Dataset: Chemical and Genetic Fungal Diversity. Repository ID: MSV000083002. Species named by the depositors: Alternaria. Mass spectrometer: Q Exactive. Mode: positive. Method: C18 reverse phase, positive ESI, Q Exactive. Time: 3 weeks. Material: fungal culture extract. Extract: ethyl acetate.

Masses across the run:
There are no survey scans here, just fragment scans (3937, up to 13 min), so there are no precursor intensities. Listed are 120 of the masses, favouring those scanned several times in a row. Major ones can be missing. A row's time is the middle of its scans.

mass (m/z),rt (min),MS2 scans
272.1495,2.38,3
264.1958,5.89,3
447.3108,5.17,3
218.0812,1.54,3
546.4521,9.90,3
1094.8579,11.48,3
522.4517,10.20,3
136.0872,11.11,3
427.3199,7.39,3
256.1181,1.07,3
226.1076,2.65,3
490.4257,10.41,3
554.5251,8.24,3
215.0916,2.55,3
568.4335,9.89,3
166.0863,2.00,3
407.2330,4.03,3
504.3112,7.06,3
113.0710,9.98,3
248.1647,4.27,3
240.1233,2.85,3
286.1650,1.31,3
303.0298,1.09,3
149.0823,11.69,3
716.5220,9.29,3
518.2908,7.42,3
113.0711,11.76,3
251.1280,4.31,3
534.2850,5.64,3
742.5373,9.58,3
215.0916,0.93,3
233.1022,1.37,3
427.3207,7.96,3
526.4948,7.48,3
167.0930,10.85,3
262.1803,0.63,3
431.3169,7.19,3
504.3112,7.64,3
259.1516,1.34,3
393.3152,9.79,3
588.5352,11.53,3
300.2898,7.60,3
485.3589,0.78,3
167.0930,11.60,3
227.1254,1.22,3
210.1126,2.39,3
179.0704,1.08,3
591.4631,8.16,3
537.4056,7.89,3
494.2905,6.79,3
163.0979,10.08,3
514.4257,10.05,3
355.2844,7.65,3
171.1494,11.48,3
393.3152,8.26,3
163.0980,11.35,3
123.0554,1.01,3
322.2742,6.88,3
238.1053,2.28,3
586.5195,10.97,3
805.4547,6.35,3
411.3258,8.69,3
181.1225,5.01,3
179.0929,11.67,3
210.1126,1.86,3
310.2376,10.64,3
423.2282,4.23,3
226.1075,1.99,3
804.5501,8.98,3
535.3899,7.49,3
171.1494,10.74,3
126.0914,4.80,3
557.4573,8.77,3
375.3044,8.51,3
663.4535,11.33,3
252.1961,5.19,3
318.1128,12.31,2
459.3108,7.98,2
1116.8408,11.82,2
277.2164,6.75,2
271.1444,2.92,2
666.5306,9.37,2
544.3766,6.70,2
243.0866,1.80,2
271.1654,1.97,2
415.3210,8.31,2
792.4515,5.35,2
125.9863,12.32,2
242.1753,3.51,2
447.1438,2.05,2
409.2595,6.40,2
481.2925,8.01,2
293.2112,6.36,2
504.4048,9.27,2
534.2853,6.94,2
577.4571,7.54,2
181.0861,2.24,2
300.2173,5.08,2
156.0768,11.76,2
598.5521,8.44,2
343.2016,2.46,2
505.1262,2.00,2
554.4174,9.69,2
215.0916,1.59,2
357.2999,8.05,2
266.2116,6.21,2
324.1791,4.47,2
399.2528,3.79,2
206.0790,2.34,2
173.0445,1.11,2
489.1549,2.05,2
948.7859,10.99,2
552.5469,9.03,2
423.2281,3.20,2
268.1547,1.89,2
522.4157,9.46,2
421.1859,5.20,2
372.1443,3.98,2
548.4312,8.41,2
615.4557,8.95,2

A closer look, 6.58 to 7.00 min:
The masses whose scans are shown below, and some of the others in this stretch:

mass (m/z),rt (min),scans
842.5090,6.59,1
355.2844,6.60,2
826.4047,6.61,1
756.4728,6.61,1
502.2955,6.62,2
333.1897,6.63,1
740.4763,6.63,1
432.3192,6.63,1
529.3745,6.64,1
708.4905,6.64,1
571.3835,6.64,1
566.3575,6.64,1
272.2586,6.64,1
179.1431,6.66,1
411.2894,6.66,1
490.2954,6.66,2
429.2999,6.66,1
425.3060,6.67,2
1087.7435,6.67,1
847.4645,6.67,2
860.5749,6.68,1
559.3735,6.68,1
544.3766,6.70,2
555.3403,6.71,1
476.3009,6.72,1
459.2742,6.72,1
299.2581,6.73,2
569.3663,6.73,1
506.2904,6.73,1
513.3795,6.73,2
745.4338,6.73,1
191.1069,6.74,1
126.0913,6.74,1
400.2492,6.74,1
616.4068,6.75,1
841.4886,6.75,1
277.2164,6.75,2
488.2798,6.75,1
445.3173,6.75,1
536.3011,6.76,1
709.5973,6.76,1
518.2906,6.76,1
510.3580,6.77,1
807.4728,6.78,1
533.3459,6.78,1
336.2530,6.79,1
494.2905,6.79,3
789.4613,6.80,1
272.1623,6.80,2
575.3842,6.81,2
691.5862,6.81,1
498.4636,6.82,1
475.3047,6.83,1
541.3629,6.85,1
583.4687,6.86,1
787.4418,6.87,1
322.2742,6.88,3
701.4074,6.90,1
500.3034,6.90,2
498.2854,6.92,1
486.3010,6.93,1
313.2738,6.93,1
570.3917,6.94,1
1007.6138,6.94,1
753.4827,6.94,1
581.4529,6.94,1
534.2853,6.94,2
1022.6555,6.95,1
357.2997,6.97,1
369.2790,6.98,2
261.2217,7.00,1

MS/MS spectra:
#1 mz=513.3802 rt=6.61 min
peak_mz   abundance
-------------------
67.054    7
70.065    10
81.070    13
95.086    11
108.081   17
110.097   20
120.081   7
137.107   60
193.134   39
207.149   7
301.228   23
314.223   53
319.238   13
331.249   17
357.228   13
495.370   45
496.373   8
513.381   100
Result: Best ion formula, uncertain: C30H49N4O3+. Confidence 0.82.
Annotated peaks: 513.381: C30H49N4O3+ (precursor); 495.370: C30H47N4O2+ (loss of H2O); 357.228: C20H29N4O2+; 331.249: C19H31N4O+; 319.238: C19H31N2O2+; 314.223: C19H28N3O+; 301.228: C19H29N2O+; 207.149: C12H19N2O+; 193.134: C11H17N2O+; 137.107: C8H13N2+; 120.081: C8H10N+; 110.097: C7H12N+; 108.081: C7H10N+; 95.086: C7H11+; 81.070: C6H9+; 70.065: C4H8N+; 67.054: C5H7+

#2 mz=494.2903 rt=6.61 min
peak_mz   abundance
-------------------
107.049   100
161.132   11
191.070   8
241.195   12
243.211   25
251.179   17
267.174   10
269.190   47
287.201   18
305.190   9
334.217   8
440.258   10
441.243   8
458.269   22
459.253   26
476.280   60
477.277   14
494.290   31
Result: Composition C30H40NO5+; not identified further. Confidence 1.00.
Annotated peaks: 494.290: C30H40NO5+ (precursor); 476.280: C30H38NO4+ (loss of H2O); 459.253: C30H35O4+ (loss of H2O + NH3); 458.269: C30H36NO3+ (loss of 2 H2O); 441.243: C30H33O3+ (loss of 2 H2O + NH3); 440.258: C30H34NO2+ (loss of 3 H2O); 334.217: C23H28NO+; 305.190: C22H25O+; 287.201: C19H27O2+; 269.190: C19H25O+; 267.174: C19H23O+; 251.179: C19H23+; 243.211: C18H27+; 241.195: C18H25+; 191.070: C11H11O3+; 161.132: C12H17+; 107.049: C7H7O+

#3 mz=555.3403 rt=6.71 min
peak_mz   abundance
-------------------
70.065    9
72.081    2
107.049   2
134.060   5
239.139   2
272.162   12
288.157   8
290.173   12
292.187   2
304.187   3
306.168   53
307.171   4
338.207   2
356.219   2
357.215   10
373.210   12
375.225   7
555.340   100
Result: Best ion formula, uncertain: C30H48N2NaO6+. Confidence 0.63.
Annotated peaks: 555.340: C30H48N2NaO6+ (precursor); 375.225: C19H32N2NaO4+; 373.210: C19H30N2NaO4+; 357.215: C19H30N2NaO3+; 306.168: C15H25NNaO4+; 290.173: C15H25NNaO3+; 288.157: C15H23NNaO3+; 272.162: C15H23NNaO2+; 134.060: C8H8NO+; 72.081: C4H10N+; 70.065: C4H8N+

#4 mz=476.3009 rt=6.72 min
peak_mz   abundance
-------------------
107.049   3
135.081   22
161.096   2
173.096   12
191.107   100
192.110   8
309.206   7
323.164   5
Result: Likely CCCCOCCOCC(O)COc1ccc(C(C)(C)c2ccc(OCC3CO3)cc2)cc1 (C27H38O6, [M+NH4]+). Confidence 0.78. Likely class: Benzene and substituted derivatives.
Annotated peaks: 309.206: C18H29O4+; 191.107: C12H15O2+; 173.096: C12H13O+; 135.081: C9H11O+
Ranked candidates for C27H38O6 [M+NH4]+: CCCCOCCOCC(O)COc1ccc(C(C)(C)c2ccc(OCC3CO3)cc2)cc1, p=0.78; not listed, p=0.22

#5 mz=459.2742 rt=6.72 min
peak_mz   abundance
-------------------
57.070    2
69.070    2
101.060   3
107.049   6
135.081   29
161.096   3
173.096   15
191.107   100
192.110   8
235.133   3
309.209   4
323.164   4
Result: Comes out with scan 4, and together they fit one molecule, C27H38O6, as [M+NH4]+ there and [M+H]+ here. Likely CCCCOCCOCC(O)COc1ccc(C(C)(C)c2ccc(OCC3CO3)cc2)cc1 (C27H38O6, [M+H]+). Confidence 0.70. Likely class: Benzene and substituted derivatives.
Annotated peaks: 191.107: C12H15O2+; 173.096: C12H13O+; 135.081: C9H11O+; 107.049: C7H7O+
Ranked candidates for C27H38O6 [M+H]+: CCCCOCCOCC(O)COc1ccc(C(C)(C)c2ccc(OCC3CO3)cc2)cc1, p=0.70; not listed, p=0.30

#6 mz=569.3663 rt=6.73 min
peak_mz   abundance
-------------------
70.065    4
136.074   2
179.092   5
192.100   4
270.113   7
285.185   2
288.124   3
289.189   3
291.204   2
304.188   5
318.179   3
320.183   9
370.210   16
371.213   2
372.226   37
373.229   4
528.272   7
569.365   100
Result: By mass alone: 70.065 C4H8N+.

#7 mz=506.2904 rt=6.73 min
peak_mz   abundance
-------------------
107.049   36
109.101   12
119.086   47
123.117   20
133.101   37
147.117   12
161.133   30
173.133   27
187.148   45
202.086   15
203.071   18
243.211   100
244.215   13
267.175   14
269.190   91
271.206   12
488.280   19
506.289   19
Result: Best ion formula, uncertain: C31H40NO5+. Another ion of the same compound would help confirm this. Confidence 0.89.
Annotated peaks: 506.289: C31H40NO5+ (precursor); 488.280: C31H38NO4+ (loss of H2O); 271.206: C19H27O+; 269.190: C19H25O+; 267.175: C19H23O+; 243.211: C18H27+; 203.071: C12H11O3+; 202.086: C12H12NO2+; 187.148: C14H19+; 173.133: C13H17+; 161.133: C12H17+; 147.117: C11H15+; 133.101: C10H13+; 123.117: C9H15+; 119.086: C9H11+; 109.101: C8H13+; 107.049: C7H7O+

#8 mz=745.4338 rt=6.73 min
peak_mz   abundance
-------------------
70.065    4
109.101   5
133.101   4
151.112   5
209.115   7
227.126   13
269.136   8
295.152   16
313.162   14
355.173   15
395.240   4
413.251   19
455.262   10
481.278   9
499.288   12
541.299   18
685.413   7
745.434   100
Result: Losses from the precursor: C2H4O2 to 685.413. By mass alone: 151.112 C10H15O+, 133.101 C10H13+, 109.101 C8H13+, 70.065 C4H8N+. Possible markers: 70.065 (proline immonium).

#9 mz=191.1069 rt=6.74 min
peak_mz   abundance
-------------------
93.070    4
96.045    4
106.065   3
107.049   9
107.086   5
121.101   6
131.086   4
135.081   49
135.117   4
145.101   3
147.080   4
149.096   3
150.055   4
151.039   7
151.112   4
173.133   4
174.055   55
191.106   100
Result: Composition C12H15O2+; not identified further. Confidence 1.00.
Annotated peaks: 191.106: C12H15O2+ (precursor); 149.096: C10H13O+ (loss of C2H2O); 147.080: C10H11O+ (loss of C2H4O); 145.101: C11H13+ (loss of CH2O2); 135.117: C10H15+ (loss of C2O2); 135.081: C9H11O+ (loss of C3H4O); 131.086: C10H11+ (loss of C2H4O2); 121.101: C9H13+ (loss of C3H2O2); 107.086: C8H11+ (loss of C4H4O2); 107.049: C7H7O+ (loss of C5H8O); 93.070: C7H9+ (loss of C5H6O2)

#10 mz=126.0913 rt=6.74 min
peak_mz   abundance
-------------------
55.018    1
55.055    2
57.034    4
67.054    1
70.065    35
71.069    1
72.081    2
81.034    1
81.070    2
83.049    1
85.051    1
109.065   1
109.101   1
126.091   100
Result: Composition C7H12NO+; not identified further. Confidence 0.99.
Annotated peaks: 126.091: C7H12NO+ (precursor); 81.070: C6H9+ (loss of CH3NO); 72.081: C4H10N+ (loss of C3H2O); 70.065: C4H8N+ (loss of C3H4O); 57.034: C3H5O+ (loss of C4H7N); 55.055: C4H7+ (loss of C3H5NO)

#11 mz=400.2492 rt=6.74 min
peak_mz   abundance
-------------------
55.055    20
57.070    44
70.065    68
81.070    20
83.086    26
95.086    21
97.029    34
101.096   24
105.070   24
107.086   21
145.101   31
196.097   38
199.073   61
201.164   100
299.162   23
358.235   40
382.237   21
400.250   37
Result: Ion C24H34NO4+, likely [M+H]+ of C24H33NO4; structure open. Confidence 0.90.
Annotated peaks: 400.250: C24H34NO4+ (precursor); 382.237: C24H32NO3+ (loss of H2O); 201.164: C15H21+; 196.097: C10H14NO3+; 145.101: C11H13+; 107.086: C8H11+; 105.070: C8H9+; 101.096: C6H13O+; 97.029: C5H5O2+; 95.086: C7H11+; 83.086: C6H11+; 81.070: C6H9+; 70.065: C4H8N+; 57.070: C4H9+; 55.055: C4H7+

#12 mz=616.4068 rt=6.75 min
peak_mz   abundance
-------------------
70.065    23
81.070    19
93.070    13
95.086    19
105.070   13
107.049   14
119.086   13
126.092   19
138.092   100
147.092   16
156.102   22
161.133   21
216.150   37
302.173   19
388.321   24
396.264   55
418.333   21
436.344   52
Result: Ion C32H58NO10+, likely [M+H]+ of C32H57NO10; structure open. Confidence 0.84.
Annotated peaks: 418.333: C26H44NO3+; 388.321: C25H42NO2+; 161.133: C12H17+; 156.102: C8H14NO2+; 138.092: C8H12NO+; 126.092: C7H12NO+; 119.086: C9H11+; 107.049: C7H7O+; 105.070: C8H9+; 95.086: C7H11+; 93.070: C7H9+; 81.070: C6H9+; 70.065: C4H8N+

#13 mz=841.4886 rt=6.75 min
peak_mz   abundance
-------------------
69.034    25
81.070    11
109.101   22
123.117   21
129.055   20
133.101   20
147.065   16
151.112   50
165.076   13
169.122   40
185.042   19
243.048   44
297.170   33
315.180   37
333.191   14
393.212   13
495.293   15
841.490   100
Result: By mass alone: 169.122 C10H17O2+, 165.076 C6H13O5+, 151.112 C10H15O+, 147.065 C6H11O4+, 133.101 C10H13+, 129.055 C6H9O3+, 123.117 C9H15+, 109.101 C8H13+, 81.070 C6H9+, 69.034 C4H5O+.

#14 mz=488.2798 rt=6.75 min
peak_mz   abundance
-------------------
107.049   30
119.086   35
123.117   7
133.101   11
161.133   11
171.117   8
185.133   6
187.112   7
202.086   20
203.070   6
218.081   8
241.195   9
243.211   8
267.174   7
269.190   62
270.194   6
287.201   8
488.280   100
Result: Composition C31H38NO4+; not identified further. Confidence 0.95.
Annotated peaks: 488.280: C31H38NO4+ (precursor); 287.201: C19H27O2+; 269.190: C19H25O+; 267.174: C19H23O+; 243.211: C18H27+; 241.195: C18H25+; 218.081: C12H12NO3+; 203.070: C12H11O3+; 202.086: C12H12NO2+; 187.112: C13H15O+; 185.133: C14H17+; 171.117: C13H15+; 161.133: C12H17+; 133.101: C10H13+; 123.117: C9H15+; 119.086: C9H11+; 107.049: C7H7O+

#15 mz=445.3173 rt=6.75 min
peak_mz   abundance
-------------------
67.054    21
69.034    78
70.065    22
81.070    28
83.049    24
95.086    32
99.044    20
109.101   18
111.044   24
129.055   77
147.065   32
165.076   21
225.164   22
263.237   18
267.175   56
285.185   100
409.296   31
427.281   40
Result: Tentative formulas, best first: C25H41N4O3+, score 0.43. Losses from the precursor: 2 H2O to 409.296. By mass alone: 165.076 C6H13O5+, 147.065 C6H11O4+, 129.055 C6H9O3+, 111.044 C6H7O2+, 109.101 C8H13+, 99.044 C5H7O2+, 95.086 C7H11+, 83.049 C5H7O+, 81.070 C6H9+, 70.065 C4H8N+, 69.034 C4H5O+, 67.054 C5H7+. Possible markers: 70.065 (proline immonium).

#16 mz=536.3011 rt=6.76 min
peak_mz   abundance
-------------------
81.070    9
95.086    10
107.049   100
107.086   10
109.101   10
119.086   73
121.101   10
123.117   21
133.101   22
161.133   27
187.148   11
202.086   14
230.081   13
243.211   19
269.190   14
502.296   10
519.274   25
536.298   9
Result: Composition C32H42NO6+; not identified further. Confidence 0.99.
Annotated peaks: 536.298: C32H42NO6+ (precursor); 519.274: C32H39O6+ (loss of NH3); 269.190: C19H25O+; 243.211: C18H27+; 230.081: C13H12NO3+; 202.086: C12H12NO2+; 187.148: C14H19+; 161.133: C12H17+; 133.101: C10H13+; 123.117: C9H15+; 121.101: C9H13+; 119.086: C9H11+; 109.101: C8H13+; 107.086: C8H11+; 107.049: C7H7O+; 95.086: C7H11+; 81.070: C6H9+

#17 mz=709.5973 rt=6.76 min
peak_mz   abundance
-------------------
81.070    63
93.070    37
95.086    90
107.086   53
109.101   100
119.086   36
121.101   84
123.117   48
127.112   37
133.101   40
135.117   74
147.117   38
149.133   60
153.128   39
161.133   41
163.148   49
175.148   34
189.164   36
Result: Tentative formulas, best first: C43H81O7+, score 0.86. The first would be C43H80O7 as [M+H]+. Assuming C43H81O7+: fragment formulas: 189.164 C14H21+, 175.148 C13H19+, 163.148 C12H19+, 161.133 C12H17+, 153.128 C10H17O+, 149.133 C11H17+, 147.117 C11H15+, 135.117 C10H15+, 133.101 C10H13+, 127.112 C8H15O+, 123.117 C9H15+, 121.101 C9H13+, 119.086 C9H11+, 109.101 C8H13+, 107.086 C8H11+, 95.086 C7H11+, 93.070 C7H9+, 81.070 C6H9+.

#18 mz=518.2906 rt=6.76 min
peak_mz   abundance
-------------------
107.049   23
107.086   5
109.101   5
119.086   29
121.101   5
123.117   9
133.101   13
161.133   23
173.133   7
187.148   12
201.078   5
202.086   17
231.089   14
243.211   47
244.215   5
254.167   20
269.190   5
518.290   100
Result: Ion C32H40NO5+, likely [M+H]+ of C32H39NO5; structure open. This scan alone may not settle the call. Confidence 0.91.
Annotated peaks: 518.290: C32H40NO5+ (precursor); 269.190: C19H25O+; 254.167: C18H22O+•; 243.211: C18H27+; 231.089: C13H13NO3+•; 202.086: C12H12NO2+; 201.078: C12H11NO2+•; 187.148: C14H19+; 173.133: C13H17+; 161.133: C12H17+; 133.101: C10H13+; 123.117: C9H15+; 121.101: C9H13+; 119.086: C9H11+; 109.101: C8H13+; 107.086: C8H11+; 107.049: C7H7O+
Ranked candidates for C32H39NO5 [M+H]+: C=CC1(C)C=C(C)C2C3C(Oc4ccc(cc4)CC4(O)NC(=O)C5(OC45)C(=O)C31)C1C(C)CC(C)CC21C, p=0.17; not listed, p=0.83

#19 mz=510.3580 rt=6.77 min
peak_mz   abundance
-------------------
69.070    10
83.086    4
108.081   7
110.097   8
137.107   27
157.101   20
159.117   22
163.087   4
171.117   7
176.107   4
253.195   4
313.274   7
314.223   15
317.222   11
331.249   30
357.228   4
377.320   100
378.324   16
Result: Best ion formula, uncertain: C32H48NO4+. Confidence 0.88.
Annotated peaks: 377.320: C28H41+; 313.274: C19H37O3+; 176.107: C11H14NO+; 171.117: C13H15+; 159.117: C12H15+; 157.101: C12H13+; 110.097: C7H12N+; 108.081: C7H10N+; 69.070: C5H9+

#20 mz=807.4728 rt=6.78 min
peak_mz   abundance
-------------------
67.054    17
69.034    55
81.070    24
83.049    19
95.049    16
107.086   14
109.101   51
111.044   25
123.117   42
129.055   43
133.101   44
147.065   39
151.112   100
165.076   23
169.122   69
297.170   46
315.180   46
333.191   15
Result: By mass alone: 169.122 C10H17O2+, 165.076 C6H13O5+, 151.112 C10H15O+, 147.065 C6H11O4+, 133.101 C10H13+, 129.055 C6H9O3+, 123.117 C9H15+, 111.044 C6H7O2+, 109.101 C8H13+, 107.086 C8H11+, 95.049 C6H7O+, 83.049 C5H7O+, 81.070 C6H9+, 69.034 C4H5O+, 67.054 C5H7+.

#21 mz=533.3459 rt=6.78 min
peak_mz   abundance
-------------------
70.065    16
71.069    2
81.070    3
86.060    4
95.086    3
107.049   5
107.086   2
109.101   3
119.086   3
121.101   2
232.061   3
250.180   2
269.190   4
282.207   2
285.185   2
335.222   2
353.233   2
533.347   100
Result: By mass alone: 121.101 C9H13+, 119.086 C9H11+, 109.101 C8H13+, 107.086 C8H11+, 107.049 C7H7O+, 95.086 C7H11+, 86.060 C4H8NO+, 81.070 C6H9+, 70.065 C4H8N+. Possible markers: 70.065 (proline immonium).

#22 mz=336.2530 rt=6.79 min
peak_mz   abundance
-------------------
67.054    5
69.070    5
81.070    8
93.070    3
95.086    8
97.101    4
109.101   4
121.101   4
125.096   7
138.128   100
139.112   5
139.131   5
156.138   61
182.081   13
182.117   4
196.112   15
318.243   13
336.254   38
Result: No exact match. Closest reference: 1-[2-(hydroxymethyl)pyrrolidin-1-yl]-2-methyldec-8-ene-1,3-dione, CC=CCCCCC(=O)C(C)C(=O)N1CCCC1CO ([M+H]+ 282.2064), shifted by +54.0470 (+C4H6). That gives C20H33NO3 ([M+H]+). Treat the relationship as a lead only.
Annotated peaks: 336.254: C20H34NO3+ (precursor); 318.243: C20H32NO2+ (loss of H2O); 182.117: C10H16NO2+; 156.138: C9H18NO+; 139.112: C9H15O+; 138.128: C9H16N+; 125.096: C8H13O+; 121.101: C9H13+; 109.101: C8H13+; 97.101: C7H13+; 95.086: C7H11+; 81.070: C6H9+; 69.070: C5H9+; 67.054: C5H7+

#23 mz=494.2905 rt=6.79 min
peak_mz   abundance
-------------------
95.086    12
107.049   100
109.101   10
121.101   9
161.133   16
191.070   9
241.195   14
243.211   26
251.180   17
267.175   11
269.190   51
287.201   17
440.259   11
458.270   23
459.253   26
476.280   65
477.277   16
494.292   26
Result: Composition C30H40NO5+; not identified further. Confidence 1.00.
Annotated peaks: 494.292: C30H40NO5+ (precursor); 476.280: C30H38NO4+ (loss of H2O); 459.253: C30H35O4+ (loss of H2O + NH3); 458.270: C30H36NO3+ (loss of 2 H2O); 440.259: C30H34NO2+ (loss of 3 H2O); 287.201: C19H27O2+; 269.190: C19H25O+; 267.175: C19H23O+; 251.180: C19H23+; 243.211: C18H27+; 241.195: C18H25+; 191.070: C11H11O3+; 161.133: C12H17+; 121.101: C9H13+; 109.101: C8H13+; 107.049: C7H7O+; 95.086: C7H11+

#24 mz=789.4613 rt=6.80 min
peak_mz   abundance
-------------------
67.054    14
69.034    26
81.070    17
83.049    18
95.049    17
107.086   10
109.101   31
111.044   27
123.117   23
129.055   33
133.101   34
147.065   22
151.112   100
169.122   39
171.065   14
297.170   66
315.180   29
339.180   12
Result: By mass alone: 171.065 C8H11O4+, 169.122 C10H17O2+, 151.112 C10H15O+, 147.065 C6H11O4+, 133.101 C10H13+, 129.055 C6H9O3+, 123.117 C9H15+, 111.044 C6H7O2+, 109.101 C8H13+, 107.086 C8H11+, 95.049 C6H7O+, 83.049 C5H7O+, 81.070 C6H9+, 69.034 C4H5O+, 67.054 C5H7+.

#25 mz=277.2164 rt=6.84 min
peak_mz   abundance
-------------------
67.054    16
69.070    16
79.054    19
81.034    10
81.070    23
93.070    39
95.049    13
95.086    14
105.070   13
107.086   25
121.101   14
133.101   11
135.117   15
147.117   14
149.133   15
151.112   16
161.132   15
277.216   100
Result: Composition C18H29O2+; not identified further. Confidence 1.00.
Annotated peaks: 277.216: C18H29O2+ (precursor); 161.132: C12H17+; 151.112: C10H15O+; 149.133: C11H17+; 147.117: C11H15+; 135.117: C10H15+; 133.101: C10H13+; 121.101: C9H13+; 107.086: C8H11+; 105.070: C8H9+; 95.086: C7H11+; 95.049: C6H7O+; 93.070: C7H9+; 81.070: C6H9+; 81.034: C5H5O+; 79.054: C6H7+; 69.070: C5H9+; 67.054: C5H7+

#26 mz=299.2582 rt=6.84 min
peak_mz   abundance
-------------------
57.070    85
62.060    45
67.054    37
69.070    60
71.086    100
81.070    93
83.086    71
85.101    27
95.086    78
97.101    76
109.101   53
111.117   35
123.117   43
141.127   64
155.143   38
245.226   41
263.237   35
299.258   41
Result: Composition C18H35O3+; not identified further. Confidence 1.00. Likely class: Fatty Acyls.
Annotated peaks: 299.258: C18H35O3+ (precursor); 263.237: C18H31O+ (loss of 2 H2O); 245.226: C18H29+ (loss of 3 H2O); 155.143: C10H19O+; 141.127: C9H17O+; 123.117: C9H15+; 111.117: C8H15+; 109.101: C8H13+; 97.101: C7H13+; 95.086: C7H11+; 85.101: C6H13+; 83.086: C6H11+; 81.070: C6H9+; 71.086: C5H11+; 69.070: C5H9+; 67.054: C5H7+; 57.070: C4H9+

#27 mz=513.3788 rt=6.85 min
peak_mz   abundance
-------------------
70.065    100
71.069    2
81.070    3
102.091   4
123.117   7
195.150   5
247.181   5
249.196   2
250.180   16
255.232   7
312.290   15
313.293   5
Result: By mass alone: 123.117 C9H15+, 70.065 C4H8N+. Possible markers: 70.065 (proline immonium).

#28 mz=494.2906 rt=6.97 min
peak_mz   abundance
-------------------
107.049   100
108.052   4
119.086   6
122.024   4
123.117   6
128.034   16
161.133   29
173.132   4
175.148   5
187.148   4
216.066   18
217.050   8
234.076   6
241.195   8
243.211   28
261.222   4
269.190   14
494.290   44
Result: Ion C30H40NO5+, likely [M+H]+ of C30H39NO5; structure open. Confidence 0.93.
Annotated peaks: 494.290: C30H40NO5+ (precursor); 269.190: C19H25O+; 261.222: C18H29O+; 243.211: C18H27+; 241.195: C18H25+; 234.076: C12H12NO4+; 217.050: C12H9O4+; 216.066: C12H10NO3+; 175.148: C13H19+; 173.132: C13H17+; 161.133: C12H17+; 128.034: C5H6NO3+; 123.117: C9H15+; 122.024: C6H4NO2+; 119.086: C9H11+; 107.049: C7H7O+
Ranked candidates for C30H39NO5 [M+H]+: Pyrrospirone O, CC1CC(C)C2C3Oc4ccc(cc4)CC4(O)CC(=C(O)C5C(C)C6OC6(C)C(C35)C2(C)C1)C(=O)N4, p=0.35; not listed, p=0.65

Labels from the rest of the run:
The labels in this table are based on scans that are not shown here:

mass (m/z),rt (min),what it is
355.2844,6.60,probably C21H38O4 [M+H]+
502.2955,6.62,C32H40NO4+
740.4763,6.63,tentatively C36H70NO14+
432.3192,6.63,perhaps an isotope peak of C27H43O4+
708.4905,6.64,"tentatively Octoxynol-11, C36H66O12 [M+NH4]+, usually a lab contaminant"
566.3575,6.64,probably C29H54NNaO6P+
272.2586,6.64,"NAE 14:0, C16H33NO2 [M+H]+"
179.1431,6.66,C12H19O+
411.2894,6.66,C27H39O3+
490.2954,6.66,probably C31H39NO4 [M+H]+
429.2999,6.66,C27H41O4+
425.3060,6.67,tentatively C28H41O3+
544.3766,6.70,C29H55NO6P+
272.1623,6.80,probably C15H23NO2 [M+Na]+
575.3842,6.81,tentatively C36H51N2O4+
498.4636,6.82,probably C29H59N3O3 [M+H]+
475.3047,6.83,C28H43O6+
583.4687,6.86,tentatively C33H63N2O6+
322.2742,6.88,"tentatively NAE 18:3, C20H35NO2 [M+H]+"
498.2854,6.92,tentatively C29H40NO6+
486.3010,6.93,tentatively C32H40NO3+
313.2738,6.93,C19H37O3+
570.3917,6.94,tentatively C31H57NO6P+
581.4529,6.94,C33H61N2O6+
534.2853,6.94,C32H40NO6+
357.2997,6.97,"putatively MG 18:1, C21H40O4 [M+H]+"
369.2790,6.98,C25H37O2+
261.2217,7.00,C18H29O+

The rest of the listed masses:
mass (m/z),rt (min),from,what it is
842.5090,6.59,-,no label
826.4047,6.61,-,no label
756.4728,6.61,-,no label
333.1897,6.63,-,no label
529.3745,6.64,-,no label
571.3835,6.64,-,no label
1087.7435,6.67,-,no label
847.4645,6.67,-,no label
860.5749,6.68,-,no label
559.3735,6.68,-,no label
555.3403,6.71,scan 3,tentatively C30H48N2NaO6+
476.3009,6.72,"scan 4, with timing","probably [M+NH4]+ of the molecule that gives 459.2742 (C27H38O6), usually a lab contaminant"
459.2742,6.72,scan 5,"likely CCCCOCCOCC(O)COc1ccc(C(C)(C)c2ccc(OCC3CO3)cc2)cc1, C27H38O6 [M+H]+, usually a lab contaminant"
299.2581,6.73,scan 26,C18H35O3+
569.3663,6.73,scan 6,no label
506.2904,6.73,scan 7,tentatively C31H40NO5+
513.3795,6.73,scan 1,tentatively C30H49N4O3+
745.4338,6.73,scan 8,no label
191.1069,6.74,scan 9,C12H15O2+
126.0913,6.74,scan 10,C7H12NO+
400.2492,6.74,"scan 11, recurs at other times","probably C24H33NO4 [M+H]+ (perhaps background, or a peak's tail)"
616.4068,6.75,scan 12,probably C32H57NO10 [M+H]+
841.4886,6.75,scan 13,no label
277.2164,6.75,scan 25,C18H29O2+
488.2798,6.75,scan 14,C31H38NO4+
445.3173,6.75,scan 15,no label
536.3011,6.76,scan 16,C32H42NO6+
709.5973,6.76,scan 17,no label
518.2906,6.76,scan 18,probably C32H39NO5 [M+H]+
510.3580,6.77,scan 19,tentatively C32H48NO4+
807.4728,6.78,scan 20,no label
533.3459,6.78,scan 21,no label
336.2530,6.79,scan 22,probably C20H33NO3 [M+H]+
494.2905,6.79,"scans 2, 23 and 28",probably C30H39NO5 [M+H]+
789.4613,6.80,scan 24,no label
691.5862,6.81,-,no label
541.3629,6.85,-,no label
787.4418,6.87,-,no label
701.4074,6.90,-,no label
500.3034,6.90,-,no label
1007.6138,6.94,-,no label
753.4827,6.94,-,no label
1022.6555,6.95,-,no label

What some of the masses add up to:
- At 6.72 min, 2 masses probably come from one molecule, likely CCCCOCCOCC(O)COc1ccc(C(C)(C)c2ccc(OCC3CO3)cc2)cc1 (C27H38O6), usually a lab contaminant: 459.2742 [M+H]+ and 476.3009 [M+NH4]+.